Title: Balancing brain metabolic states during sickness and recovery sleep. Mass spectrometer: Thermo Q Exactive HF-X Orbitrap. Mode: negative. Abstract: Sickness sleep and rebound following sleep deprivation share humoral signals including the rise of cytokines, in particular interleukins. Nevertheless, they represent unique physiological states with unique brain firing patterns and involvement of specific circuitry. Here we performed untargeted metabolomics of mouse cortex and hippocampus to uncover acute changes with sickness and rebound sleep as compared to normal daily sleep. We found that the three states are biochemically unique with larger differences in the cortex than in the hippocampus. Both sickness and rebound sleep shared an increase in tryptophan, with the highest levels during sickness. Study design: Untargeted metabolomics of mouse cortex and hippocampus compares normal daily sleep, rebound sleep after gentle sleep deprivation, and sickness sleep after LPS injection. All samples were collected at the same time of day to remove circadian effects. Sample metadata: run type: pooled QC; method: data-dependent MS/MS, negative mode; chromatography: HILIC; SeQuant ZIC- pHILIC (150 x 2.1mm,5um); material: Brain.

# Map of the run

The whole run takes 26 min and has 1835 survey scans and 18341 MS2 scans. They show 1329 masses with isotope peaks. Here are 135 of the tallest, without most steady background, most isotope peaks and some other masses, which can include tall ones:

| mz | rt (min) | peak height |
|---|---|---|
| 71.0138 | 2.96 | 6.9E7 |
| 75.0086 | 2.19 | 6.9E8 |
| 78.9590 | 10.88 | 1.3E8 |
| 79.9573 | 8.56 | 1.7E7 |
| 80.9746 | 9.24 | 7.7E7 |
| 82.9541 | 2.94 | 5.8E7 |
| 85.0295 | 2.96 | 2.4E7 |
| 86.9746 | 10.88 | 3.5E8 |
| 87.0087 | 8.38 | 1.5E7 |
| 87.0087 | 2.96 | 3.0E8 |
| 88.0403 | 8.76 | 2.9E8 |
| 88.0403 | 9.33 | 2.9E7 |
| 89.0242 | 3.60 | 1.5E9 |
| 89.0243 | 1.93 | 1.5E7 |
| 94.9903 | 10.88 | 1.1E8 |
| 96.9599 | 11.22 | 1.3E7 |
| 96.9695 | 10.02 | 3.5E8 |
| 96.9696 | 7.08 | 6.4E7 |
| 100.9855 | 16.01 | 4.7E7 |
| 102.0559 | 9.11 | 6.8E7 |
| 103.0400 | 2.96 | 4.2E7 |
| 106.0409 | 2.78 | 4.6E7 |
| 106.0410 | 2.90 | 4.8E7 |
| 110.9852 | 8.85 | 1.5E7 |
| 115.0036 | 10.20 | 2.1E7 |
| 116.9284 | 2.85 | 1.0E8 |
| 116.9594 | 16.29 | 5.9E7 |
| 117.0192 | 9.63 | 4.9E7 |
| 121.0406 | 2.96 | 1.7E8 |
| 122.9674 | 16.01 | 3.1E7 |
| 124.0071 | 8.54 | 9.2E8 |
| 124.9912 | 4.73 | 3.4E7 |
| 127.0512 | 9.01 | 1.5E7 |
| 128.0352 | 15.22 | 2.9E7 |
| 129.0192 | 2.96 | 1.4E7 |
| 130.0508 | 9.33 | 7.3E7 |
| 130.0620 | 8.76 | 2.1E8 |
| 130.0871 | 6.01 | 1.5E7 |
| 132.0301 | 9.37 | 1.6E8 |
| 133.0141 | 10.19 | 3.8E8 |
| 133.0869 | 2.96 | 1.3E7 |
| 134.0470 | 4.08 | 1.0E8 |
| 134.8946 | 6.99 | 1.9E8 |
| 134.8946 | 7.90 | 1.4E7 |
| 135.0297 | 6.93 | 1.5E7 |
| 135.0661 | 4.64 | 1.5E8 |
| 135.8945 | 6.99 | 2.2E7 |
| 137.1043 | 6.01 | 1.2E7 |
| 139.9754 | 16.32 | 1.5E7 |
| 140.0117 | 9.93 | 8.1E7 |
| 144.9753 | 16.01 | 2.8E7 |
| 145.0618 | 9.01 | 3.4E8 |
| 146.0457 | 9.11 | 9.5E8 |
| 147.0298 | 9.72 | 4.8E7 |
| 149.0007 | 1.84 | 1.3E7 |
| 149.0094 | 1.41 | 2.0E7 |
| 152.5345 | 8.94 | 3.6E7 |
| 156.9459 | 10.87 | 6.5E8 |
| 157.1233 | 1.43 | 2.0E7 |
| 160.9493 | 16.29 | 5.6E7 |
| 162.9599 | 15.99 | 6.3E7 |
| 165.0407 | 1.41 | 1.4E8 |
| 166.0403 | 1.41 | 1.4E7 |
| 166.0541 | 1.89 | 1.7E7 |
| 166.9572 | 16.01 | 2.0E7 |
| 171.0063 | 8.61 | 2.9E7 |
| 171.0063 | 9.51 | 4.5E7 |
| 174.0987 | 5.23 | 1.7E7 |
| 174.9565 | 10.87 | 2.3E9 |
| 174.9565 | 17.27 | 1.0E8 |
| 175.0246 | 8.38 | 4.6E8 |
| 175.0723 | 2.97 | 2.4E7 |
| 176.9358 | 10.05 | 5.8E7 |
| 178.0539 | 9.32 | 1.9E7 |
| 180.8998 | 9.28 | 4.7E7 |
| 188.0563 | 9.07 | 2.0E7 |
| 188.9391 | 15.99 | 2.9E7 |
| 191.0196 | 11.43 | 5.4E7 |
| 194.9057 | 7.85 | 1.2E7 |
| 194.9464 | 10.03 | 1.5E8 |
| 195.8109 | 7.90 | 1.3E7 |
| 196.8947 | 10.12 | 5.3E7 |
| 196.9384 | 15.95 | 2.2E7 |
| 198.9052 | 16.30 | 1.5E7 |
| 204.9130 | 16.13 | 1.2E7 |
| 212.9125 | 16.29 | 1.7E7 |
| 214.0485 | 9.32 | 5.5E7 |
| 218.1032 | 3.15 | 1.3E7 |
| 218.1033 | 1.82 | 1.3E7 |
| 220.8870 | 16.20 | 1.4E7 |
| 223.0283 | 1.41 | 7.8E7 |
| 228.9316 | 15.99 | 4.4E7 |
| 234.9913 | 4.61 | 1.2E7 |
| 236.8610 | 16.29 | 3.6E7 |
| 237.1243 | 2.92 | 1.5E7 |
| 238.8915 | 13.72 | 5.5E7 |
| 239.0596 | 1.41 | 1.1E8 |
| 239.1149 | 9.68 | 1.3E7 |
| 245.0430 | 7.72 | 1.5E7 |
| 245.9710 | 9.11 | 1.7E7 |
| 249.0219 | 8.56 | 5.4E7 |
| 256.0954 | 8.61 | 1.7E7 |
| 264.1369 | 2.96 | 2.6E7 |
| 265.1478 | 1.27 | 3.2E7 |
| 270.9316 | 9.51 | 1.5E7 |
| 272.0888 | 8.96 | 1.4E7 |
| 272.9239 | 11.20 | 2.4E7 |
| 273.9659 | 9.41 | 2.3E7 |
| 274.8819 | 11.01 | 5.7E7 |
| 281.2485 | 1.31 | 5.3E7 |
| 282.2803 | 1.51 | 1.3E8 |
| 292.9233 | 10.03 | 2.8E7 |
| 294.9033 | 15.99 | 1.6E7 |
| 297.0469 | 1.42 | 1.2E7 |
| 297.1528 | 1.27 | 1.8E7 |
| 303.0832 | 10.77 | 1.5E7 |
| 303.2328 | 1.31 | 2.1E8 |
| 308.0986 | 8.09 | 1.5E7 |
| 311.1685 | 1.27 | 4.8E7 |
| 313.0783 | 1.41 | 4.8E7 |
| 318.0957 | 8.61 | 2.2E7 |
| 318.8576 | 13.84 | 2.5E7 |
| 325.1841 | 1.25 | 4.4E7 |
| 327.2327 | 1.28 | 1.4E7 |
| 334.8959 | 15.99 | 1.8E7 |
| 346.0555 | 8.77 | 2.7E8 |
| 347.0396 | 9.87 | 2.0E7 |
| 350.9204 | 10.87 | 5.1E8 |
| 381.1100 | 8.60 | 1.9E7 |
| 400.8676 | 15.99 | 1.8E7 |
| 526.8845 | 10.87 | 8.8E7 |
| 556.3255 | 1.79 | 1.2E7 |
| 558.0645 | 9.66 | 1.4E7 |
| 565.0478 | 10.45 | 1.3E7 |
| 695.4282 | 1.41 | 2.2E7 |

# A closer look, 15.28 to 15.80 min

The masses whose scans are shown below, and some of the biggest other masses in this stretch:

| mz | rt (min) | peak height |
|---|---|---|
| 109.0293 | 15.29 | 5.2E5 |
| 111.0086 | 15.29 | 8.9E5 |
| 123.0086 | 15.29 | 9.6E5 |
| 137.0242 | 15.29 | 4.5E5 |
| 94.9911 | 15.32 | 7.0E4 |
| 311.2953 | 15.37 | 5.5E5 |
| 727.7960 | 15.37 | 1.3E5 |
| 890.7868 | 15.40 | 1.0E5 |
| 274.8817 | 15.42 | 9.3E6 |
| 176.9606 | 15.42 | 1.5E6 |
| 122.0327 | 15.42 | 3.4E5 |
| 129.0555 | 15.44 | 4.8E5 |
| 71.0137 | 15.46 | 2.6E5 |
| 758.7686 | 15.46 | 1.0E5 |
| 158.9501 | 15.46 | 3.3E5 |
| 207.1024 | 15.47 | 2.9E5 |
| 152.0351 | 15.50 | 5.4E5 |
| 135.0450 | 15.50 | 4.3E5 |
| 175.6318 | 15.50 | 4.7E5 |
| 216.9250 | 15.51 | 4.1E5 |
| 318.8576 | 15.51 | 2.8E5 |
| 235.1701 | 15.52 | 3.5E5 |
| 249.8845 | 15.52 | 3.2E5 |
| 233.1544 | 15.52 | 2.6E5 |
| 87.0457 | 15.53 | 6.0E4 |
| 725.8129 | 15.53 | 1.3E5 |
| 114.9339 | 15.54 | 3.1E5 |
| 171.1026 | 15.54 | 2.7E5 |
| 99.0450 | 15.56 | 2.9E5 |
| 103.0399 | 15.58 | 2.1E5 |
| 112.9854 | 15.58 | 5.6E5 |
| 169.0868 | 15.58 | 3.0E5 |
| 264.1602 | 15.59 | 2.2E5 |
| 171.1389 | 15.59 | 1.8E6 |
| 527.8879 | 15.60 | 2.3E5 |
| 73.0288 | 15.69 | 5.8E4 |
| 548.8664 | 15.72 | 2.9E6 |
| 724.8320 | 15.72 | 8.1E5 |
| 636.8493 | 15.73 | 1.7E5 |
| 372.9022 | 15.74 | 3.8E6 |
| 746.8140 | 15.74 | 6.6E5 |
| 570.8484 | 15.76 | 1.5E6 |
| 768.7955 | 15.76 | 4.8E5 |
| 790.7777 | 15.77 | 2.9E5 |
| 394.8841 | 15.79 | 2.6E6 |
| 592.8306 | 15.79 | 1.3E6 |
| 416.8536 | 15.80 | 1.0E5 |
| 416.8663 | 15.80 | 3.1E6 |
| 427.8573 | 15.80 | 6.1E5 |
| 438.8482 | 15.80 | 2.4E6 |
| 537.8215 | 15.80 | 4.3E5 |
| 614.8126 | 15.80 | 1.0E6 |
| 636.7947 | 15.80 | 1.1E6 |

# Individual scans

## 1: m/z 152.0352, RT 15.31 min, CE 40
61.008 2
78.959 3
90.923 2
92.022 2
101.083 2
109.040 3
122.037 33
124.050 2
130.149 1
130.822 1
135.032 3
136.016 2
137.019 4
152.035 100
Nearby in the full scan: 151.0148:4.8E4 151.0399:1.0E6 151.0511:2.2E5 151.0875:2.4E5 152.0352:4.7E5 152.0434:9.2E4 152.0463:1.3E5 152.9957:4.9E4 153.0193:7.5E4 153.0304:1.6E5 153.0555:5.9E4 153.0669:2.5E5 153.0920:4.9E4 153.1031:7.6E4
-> The ion is C7H6NO3-. A better scan would help confirm this.

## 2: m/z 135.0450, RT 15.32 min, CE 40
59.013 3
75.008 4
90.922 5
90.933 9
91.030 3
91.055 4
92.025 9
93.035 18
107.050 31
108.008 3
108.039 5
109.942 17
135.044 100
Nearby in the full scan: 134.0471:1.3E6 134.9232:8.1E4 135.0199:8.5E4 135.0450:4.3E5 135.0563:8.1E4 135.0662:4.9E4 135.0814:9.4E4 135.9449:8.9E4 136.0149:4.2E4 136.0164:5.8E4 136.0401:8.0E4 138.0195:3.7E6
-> Ion C8H7O2-, likely [M-H]- of C8H8O2; structure open. Likely class: Benzene and substituted derivatives.
Annotated peaks:
  59.013 = C2H3O2- (C6H4 lost)
  91.055 = C7H7- (CO2 lost)
  93.035 = C6H5O- (C2H2O lost)
  107.050 = C7H7O- (CO lost)
  135.044 = C8H7O2- (precursor)
Chance of each structure for C8H8O2 [M-H]-:
  Phenylacetic acid, O=C(O)Cc1ccccc1, p=0.14
  2-Hydroxyacetophenone, O=C(CO)c1ccccc1, p=0.14
  2'-Hydroxyacetophenone, CC(=O)c1ccccc1O, p=0.06
  3-Hydroxyacetophenone, CC(=O)c1cccc(O)c1, p=0.04
  Methyl benzoate, COC(=O)c1ccccc1, p=0.03
  something else, p=0.59

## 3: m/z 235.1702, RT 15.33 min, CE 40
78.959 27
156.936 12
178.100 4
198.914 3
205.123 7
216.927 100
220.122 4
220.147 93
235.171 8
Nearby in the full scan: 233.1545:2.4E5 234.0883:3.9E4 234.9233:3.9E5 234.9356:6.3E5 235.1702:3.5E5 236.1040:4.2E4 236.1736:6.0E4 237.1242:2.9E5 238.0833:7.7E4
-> Ion C15H23O2-, likely [M-H]- of C15H24O2; structure open. The spectrum may be mixed.

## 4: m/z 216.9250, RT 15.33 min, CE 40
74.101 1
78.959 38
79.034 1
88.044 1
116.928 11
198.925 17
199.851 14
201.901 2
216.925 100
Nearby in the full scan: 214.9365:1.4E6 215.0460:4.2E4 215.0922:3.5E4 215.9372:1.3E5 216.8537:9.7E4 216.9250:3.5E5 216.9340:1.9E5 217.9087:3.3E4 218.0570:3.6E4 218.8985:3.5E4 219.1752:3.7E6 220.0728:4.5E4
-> Likely inorganic or metal-containing ion.

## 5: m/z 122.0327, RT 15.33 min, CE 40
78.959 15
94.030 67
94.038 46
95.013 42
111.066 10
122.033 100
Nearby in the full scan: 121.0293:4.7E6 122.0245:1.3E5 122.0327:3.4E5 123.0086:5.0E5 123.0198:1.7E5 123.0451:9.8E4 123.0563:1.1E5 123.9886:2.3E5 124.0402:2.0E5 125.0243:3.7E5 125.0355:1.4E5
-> Mass differences fit CO to 94.038.

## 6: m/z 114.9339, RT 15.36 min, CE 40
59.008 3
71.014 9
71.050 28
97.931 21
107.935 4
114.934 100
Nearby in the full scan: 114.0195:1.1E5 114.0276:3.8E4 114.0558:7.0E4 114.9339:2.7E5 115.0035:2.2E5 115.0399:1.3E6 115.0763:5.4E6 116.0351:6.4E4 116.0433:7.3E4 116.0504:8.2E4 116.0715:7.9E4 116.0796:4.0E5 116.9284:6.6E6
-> No confident match or formula. The spectrum may be mixed.

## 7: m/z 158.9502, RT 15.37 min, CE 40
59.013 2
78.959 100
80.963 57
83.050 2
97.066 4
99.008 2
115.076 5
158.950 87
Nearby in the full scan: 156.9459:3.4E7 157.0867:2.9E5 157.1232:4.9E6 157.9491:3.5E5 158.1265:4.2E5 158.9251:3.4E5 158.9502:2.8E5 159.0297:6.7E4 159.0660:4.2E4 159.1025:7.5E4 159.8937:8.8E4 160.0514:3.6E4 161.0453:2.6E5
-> Likely inorganic or metal-containing ion. The spectrum may be mixed.

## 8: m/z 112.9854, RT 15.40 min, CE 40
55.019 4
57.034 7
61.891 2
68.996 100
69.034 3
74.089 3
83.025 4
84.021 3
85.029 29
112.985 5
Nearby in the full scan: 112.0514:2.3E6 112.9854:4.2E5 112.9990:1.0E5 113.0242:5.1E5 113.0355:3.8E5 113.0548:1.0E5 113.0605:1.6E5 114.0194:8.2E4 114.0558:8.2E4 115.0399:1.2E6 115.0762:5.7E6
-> Ion C2F3O2-, likely [M-H]- of C2HF3O2; structure open. Likely class: Carboxylic acids and derivatives. A better scan would help confirm this. The spectrum may be mixed.
Annotated peaks:
  68.996 = CF3- (CO2 lost)
  112.985 = C2F3O2- (precursor)
Chance of each structure for C2HF3O2 [M-H]-:
  Trifluoroacetic acid, O=C(O)C(F)(F)F, p=0.42
  2,2-difluoro-2-hydroxyacetyl fluoride, O=C(F)C(O)(F)F, p=0.10
  3,3,4-trifluorodioxetane, FC1OOC1(F)F, p=0.03
  something else, p=0.45

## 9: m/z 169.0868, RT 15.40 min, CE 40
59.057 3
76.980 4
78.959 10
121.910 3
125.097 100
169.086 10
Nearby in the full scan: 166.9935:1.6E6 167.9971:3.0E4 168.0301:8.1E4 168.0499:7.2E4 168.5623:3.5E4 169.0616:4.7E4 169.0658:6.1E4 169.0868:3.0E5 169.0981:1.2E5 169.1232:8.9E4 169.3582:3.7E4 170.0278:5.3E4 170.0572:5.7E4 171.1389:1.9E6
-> Ion C9H13O3-, likely [M-H]- of C9H14O3; structure open.
Annotated peaks:
  125.097 = C8H13O- (CO2 lost)
  169.086 = C9H13O3- (precursor)

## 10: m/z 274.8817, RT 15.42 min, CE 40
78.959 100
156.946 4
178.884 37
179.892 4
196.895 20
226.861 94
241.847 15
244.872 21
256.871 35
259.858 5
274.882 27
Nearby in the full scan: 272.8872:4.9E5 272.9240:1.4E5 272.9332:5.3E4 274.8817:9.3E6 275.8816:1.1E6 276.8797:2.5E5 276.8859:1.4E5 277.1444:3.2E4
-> Likely inorganic or metal-containing ion.

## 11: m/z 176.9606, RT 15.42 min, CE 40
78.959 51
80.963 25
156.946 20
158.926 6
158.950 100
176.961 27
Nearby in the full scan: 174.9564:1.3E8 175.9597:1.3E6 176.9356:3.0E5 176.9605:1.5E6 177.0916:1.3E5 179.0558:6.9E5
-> Likely inorganic or metal-containing ion.

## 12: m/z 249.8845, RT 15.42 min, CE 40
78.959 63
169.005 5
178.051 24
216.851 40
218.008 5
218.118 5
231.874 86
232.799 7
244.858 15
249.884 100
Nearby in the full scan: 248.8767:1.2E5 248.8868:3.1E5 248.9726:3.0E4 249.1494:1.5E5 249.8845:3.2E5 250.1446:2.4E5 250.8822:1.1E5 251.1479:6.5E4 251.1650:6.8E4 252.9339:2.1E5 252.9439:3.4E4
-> Likely inorganic or metal-containing ion.

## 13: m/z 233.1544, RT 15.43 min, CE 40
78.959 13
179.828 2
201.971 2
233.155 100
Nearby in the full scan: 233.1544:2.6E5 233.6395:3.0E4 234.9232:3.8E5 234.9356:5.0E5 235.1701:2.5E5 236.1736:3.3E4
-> The ion is C15H21O2-.

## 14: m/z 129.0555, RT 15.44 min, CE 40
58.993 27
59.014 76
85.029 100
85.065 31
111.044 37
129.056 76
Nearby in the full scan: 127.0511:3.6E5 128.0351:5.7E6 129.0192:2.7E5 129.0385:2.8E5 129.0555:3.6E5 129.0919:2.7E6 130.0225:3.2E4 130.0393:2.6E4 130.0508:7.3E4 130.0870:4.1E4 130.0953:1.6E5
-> The ion is C6H9O3-.
Annotated peaks:
  59.014 = C2H3O2- (C4H6O lost)
  85.029 = C4H5O2- (C2H4O lost)
  85.065 = C5H9O- (CO2 lost)
  111.044 = C6H7O2- (H2O lost)
  129.056 = C6H9O3- (precursor)

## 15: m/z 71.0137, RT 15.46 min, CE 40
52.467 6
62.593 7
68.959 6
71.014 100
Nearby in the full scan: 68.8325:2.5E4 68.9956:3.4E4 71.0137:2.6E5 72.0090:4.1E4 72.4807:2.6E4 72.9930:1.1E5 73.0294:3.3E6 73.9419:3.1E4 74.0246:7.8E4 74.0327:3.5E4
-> Tentative composition C3H3O2-. May be an in-source fragment.

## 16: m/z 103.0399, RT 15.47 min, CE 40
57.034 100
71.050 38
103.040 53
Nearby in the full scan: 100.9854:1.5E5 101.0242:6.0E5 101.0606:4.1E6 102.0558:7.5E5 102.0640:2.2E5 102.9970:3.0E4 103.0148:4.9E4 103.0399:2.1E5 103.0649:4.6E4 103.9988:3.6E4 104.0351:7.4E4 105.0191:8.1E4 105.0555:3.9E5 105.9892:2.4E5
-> The ion is C4H7O3-. A better scan would help confirm this.
Annotated peaks:
  57.034 = C3H5O- (CH2O2 lost)
  103.040 = C4H7O3- (precursor)

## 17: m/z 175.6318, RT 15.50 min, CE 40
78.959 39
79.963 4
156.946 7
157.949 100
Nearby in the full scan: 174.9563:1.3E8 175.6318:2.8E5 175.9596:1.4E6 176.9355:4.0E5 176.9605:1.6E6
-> Likely inorganic or metal-containing ion. The spectrum may be mixed.

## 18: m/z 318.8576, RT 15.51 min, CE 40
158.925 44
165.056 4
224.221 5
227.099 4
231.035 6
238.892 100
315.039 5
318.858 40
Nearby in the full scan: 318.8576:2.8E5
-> Likely inorganic or metal-containing ion.

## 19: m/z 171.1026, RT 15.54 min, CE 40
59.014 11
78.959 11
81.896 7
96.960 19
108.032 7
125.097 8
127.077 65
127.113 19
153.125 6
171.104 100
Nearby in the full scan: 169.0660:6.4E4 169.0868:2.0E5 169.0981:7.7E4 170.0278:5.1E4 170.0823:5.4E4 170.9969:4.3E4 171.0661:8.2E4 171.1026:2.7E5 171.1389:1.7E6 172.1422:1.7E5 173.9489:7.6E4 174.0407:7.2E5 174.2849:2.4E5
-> The ion is C9H15O3-.
Annotated peaks:
  59.014 = C2H3O2-
  125.097 = C8H13O- (CH2O2 lost)
  127.077 = C7H11O2- (C2H4O lost)
  127.113 = C8H15O- (CO2 lost)
  171.104 = C9H15O3- (precursor)

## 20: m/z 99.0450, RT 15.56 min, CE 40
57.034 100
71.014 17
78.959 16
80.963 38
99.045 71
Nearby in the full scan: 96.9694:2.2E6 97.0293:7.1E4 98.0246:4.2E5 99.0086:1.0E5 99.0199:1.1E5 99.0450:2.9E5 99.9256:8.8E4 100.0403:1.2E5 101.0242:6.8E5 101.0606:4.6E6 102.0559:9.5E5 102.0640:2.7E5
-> Ion C5H7O2-, likely [M-H]- of C5H8O2; structure open.
Annotated peaks:
  57.034 = C3H5O- (C2H2O lost)
  71.014 = C3H3O2- (C2H4 lost)
  99.045 = C5H7O2- (precursor)

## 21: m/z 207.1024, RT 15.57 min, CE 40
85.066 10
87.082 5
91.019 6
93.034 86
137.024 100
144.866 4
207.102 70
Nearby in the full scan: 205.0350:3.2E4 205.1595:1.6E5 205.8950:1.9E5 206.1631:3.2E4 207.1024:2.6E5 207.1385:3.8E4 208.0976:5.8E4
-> Ion C12H15O3-, likely [M-H]- of C12H16O3; structure open. Likely class: Benzene and substituted derivatives.
Annotated peaks:
  85.066 = C5H9O-
  87.082 = C5H11O-
  93.034 = C6H5O-
  137.024 = C7H5O3- (C5H10 lost)
  207.102 = C12H15O3- (precursor)
Chance of each structure for C12H16O3 [M-H]-:
  Isoamyl salicylate, CC(C)CCOC(=O)c1ccccc1O, p=0.32
  Amyl salicylate, CCCCCOC(=O)c1ccccc1O, p=0.21
  2-methylbutyl 2-hydroxybenzoate, CCC(C)COC(=O)c1ccccc1O, p=0.04
  something else, p=0.43

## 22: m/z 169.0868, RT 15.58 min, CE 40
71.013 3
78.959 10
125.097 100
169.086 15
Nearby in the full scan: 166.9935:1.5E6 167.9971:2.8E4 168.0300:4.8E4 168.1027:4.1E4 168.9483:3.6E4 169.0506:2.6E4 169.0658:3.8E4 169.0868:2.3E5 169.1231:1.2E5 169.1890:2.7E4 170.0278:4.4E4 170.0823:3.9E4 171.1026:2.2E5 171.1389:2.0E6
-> The ion is C9H13O3-.
Annotated peaks:
  125.097 = C8H13O- (CO2 lost)
  169.086 = C9H13O3- (precursor)

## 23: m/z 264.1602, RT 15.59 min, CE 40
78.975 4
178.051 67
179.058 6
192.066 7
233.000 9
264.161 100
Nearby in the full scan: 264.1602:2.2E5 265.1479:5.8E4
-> Ion C15H22NO3-, likely [M-H]- of C15H23NO3; structure open.
Annotated peaks:
  178.051 = C9H8NO3- (C6H14 lost)
  192.066 = C10H10NO3- (C5H12 lost)
  264.161 = C15H22NO3- (precursor)

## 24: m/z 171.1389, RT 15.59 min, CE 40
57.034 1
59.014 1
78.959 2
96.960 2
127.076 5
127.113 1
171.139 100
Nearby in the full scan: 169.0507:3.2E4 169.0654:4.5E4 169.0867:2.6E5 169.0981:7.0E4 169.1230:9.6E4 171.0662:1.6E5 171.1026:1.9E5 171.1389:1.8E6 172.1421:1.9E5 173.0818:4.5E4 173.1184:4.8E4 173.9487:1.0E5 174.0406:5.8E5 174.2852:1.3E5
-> Ion C10H19O2-, likely [M-H]- of C10H20O2; structure open.
Annotated peaks:
  57.034 = C3H5O-
  59.014 = C2H3O2-
  127.076 = C7H11O2- (C3H8 lost)
  127.113 = C8H15O- (C2H4O lost)
  171.139 = C10H19O2- (precursor)

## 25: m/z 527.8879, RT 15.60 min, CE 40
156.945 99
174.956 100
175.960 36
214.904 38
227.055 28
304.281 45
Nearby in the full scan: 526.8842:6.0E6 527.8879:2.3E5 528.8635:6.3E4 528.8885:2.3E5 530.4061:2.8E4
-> Likely inorganic or metal-containing ion.

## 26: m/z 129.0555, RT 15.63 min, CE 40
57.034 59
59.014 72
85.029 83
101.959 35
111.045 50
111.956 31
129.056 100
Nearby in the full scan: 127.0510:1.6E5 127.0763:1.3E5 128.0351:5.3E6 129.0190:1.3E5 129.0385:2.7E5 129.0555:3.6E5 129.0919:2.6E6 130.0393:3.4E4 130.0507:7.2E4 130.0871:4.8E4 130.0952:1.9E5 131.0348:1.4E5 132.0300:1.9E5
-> The ion is C6H9O3-.
Annotated peaks:
  57.034 = C3H5O- (C3H4O2 lost)
  59.014 = C2H3O2- (C4H6O lost)
  85.029 = C4H5O2- (C2H4O lost)
  111.045 = C6H7O2- (H2O lost)
  129.056 = C6H9O3- (precursor)

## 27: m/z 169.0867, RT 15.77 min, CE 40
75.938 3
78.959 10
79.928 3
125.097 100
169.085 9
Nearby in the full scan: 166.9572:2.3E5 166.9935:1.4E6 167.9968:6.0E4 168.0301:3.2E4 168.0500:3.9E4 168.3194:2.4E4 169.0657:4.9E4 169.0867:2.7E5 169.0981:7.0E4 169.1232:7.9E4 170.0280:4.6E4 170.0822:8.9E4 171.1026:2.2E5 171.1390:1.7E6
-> Ion C9H13O3-, likely [M-H]- of C9H14O3; structure open.
Annotated peaks:
  125.097 = C8H13O- (CO2 lost)
  169.085 = C9H13O3- (precursor)

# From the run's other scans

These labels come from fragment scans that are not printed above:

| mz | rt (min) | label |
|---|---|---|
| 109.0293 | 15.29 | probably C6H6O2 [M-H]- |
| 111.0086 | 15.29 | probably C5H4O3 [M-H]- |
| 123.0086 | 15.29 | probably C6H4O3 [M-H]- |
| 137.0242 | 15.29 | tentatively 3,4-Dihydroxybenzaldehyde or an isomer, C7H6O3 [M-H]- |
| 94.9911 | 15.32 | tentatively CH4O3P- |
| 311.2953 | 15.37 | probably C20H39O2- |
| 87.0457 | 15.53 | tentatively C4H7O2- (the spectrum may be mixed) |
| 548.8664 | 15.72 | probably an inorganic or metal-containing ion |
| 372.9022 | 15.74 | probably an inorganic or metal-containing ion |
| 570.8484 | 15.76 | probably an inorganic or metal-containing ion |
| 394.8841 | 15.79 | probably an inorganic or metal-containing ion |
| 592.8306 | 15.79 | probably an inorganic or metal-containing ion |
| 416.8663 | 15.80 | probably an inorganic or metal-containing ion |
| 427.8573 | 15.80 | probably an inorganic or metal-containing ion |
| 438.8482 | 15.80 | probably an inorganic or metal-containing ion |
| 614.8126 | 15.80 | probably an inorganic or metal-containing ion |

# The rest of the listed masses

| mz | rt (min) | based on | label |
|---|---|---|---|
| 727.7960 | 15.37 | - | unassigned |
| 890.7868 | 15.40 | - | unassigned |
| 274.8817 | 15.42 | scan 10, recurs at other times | probably an inorganic or metal-containing ion (perhaps background, or a peak's tail) |
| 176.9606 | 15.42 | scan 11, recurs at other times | probably an inorganic or metal-containing ion (perhaps background, or a peak's tail) |
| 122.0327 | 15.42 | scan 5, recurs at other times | unassigned (perhaps background, or a peak's tail) |
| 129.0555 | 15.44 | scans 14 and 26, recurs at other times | C6H9O3- (perhaps background, or a peak's tail) |
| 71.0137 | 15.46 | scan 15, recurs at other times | tentatively C3H3O2- (perhaps background, or a peak's tail) |
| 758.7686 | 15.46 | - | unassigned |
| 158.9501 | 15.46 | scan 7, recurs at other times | probably an inorganic or metal-containing ion (perhaps background, or a peak's tail) |
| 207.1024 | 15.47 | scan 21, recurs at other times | probably C12H16O3 [M-H]- (perhaps background, or a peak's tail) |
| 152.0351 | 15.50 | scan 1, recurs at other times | probably C7H6NO3- (perhaps background, or a peak's tail) |
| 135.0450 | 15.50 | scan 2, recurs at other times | probably C8H8O2 [M-H]- (perhaps background, or a peak's tail) |
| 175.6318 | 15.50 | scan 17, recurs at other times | probably an inorganic or metal-containing ion (perhaps background, or a peak's tail) |
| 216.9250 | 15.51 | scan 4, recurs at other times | probably an inorganic or metal-containing ion (perhaps background, or a peak's tail) |
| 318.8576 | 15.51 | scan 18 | probably an inorganic or metal-containing ion |
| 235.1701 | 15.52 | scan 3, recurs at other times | probably C15H24O2 [M-H]- (the spectrum may be mixed) (perhaps background, or a peak's tail) |
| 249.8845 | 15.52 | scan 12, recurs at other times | probably an inorganic or metal-containing ion (perhaps background, or a peak's tail) |
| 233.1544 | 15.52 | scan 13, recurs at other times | probably C15H21O2- (perhaps background, or a peak's tail) |
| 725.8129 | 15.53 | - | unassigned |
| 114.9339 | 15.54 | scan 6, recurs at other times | unassigned (perhaps background, or a peak's tail) |
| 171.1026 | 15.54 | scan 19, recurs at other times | C9H15O3- (perhaps background, or a peak's tail) |
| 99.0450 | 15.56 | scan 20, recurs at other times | probably C5H8O2 [M-H]- (perhaps background, or a peak's tail) |
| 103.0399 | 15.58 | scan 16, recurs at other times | probably C4H7O3- (perhaps background, or a peak's tail) |
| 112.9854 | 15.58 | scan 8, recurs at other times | probably C2HF3O2 [M-H]- (the spectrum may be mixed) (perhaps background, or a peak's tail) |
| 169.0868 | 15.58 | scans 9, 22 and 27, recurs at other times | probably C9H14O3 [M-H]- (perhaps background, or a peak's tail) |
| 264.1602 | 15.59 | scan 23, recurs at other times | probably C15H23NO3 [M-H]- (perhaps background, or a peak's tail) |
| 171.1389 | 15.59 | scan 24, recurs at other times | probably C10H20O2 [M-H]- (perhaps background, or a peak's tail) |
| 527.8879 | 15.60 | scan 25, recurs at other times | probably an inorganic or metal-containing ion (perhaps background, or a peak's tail) |
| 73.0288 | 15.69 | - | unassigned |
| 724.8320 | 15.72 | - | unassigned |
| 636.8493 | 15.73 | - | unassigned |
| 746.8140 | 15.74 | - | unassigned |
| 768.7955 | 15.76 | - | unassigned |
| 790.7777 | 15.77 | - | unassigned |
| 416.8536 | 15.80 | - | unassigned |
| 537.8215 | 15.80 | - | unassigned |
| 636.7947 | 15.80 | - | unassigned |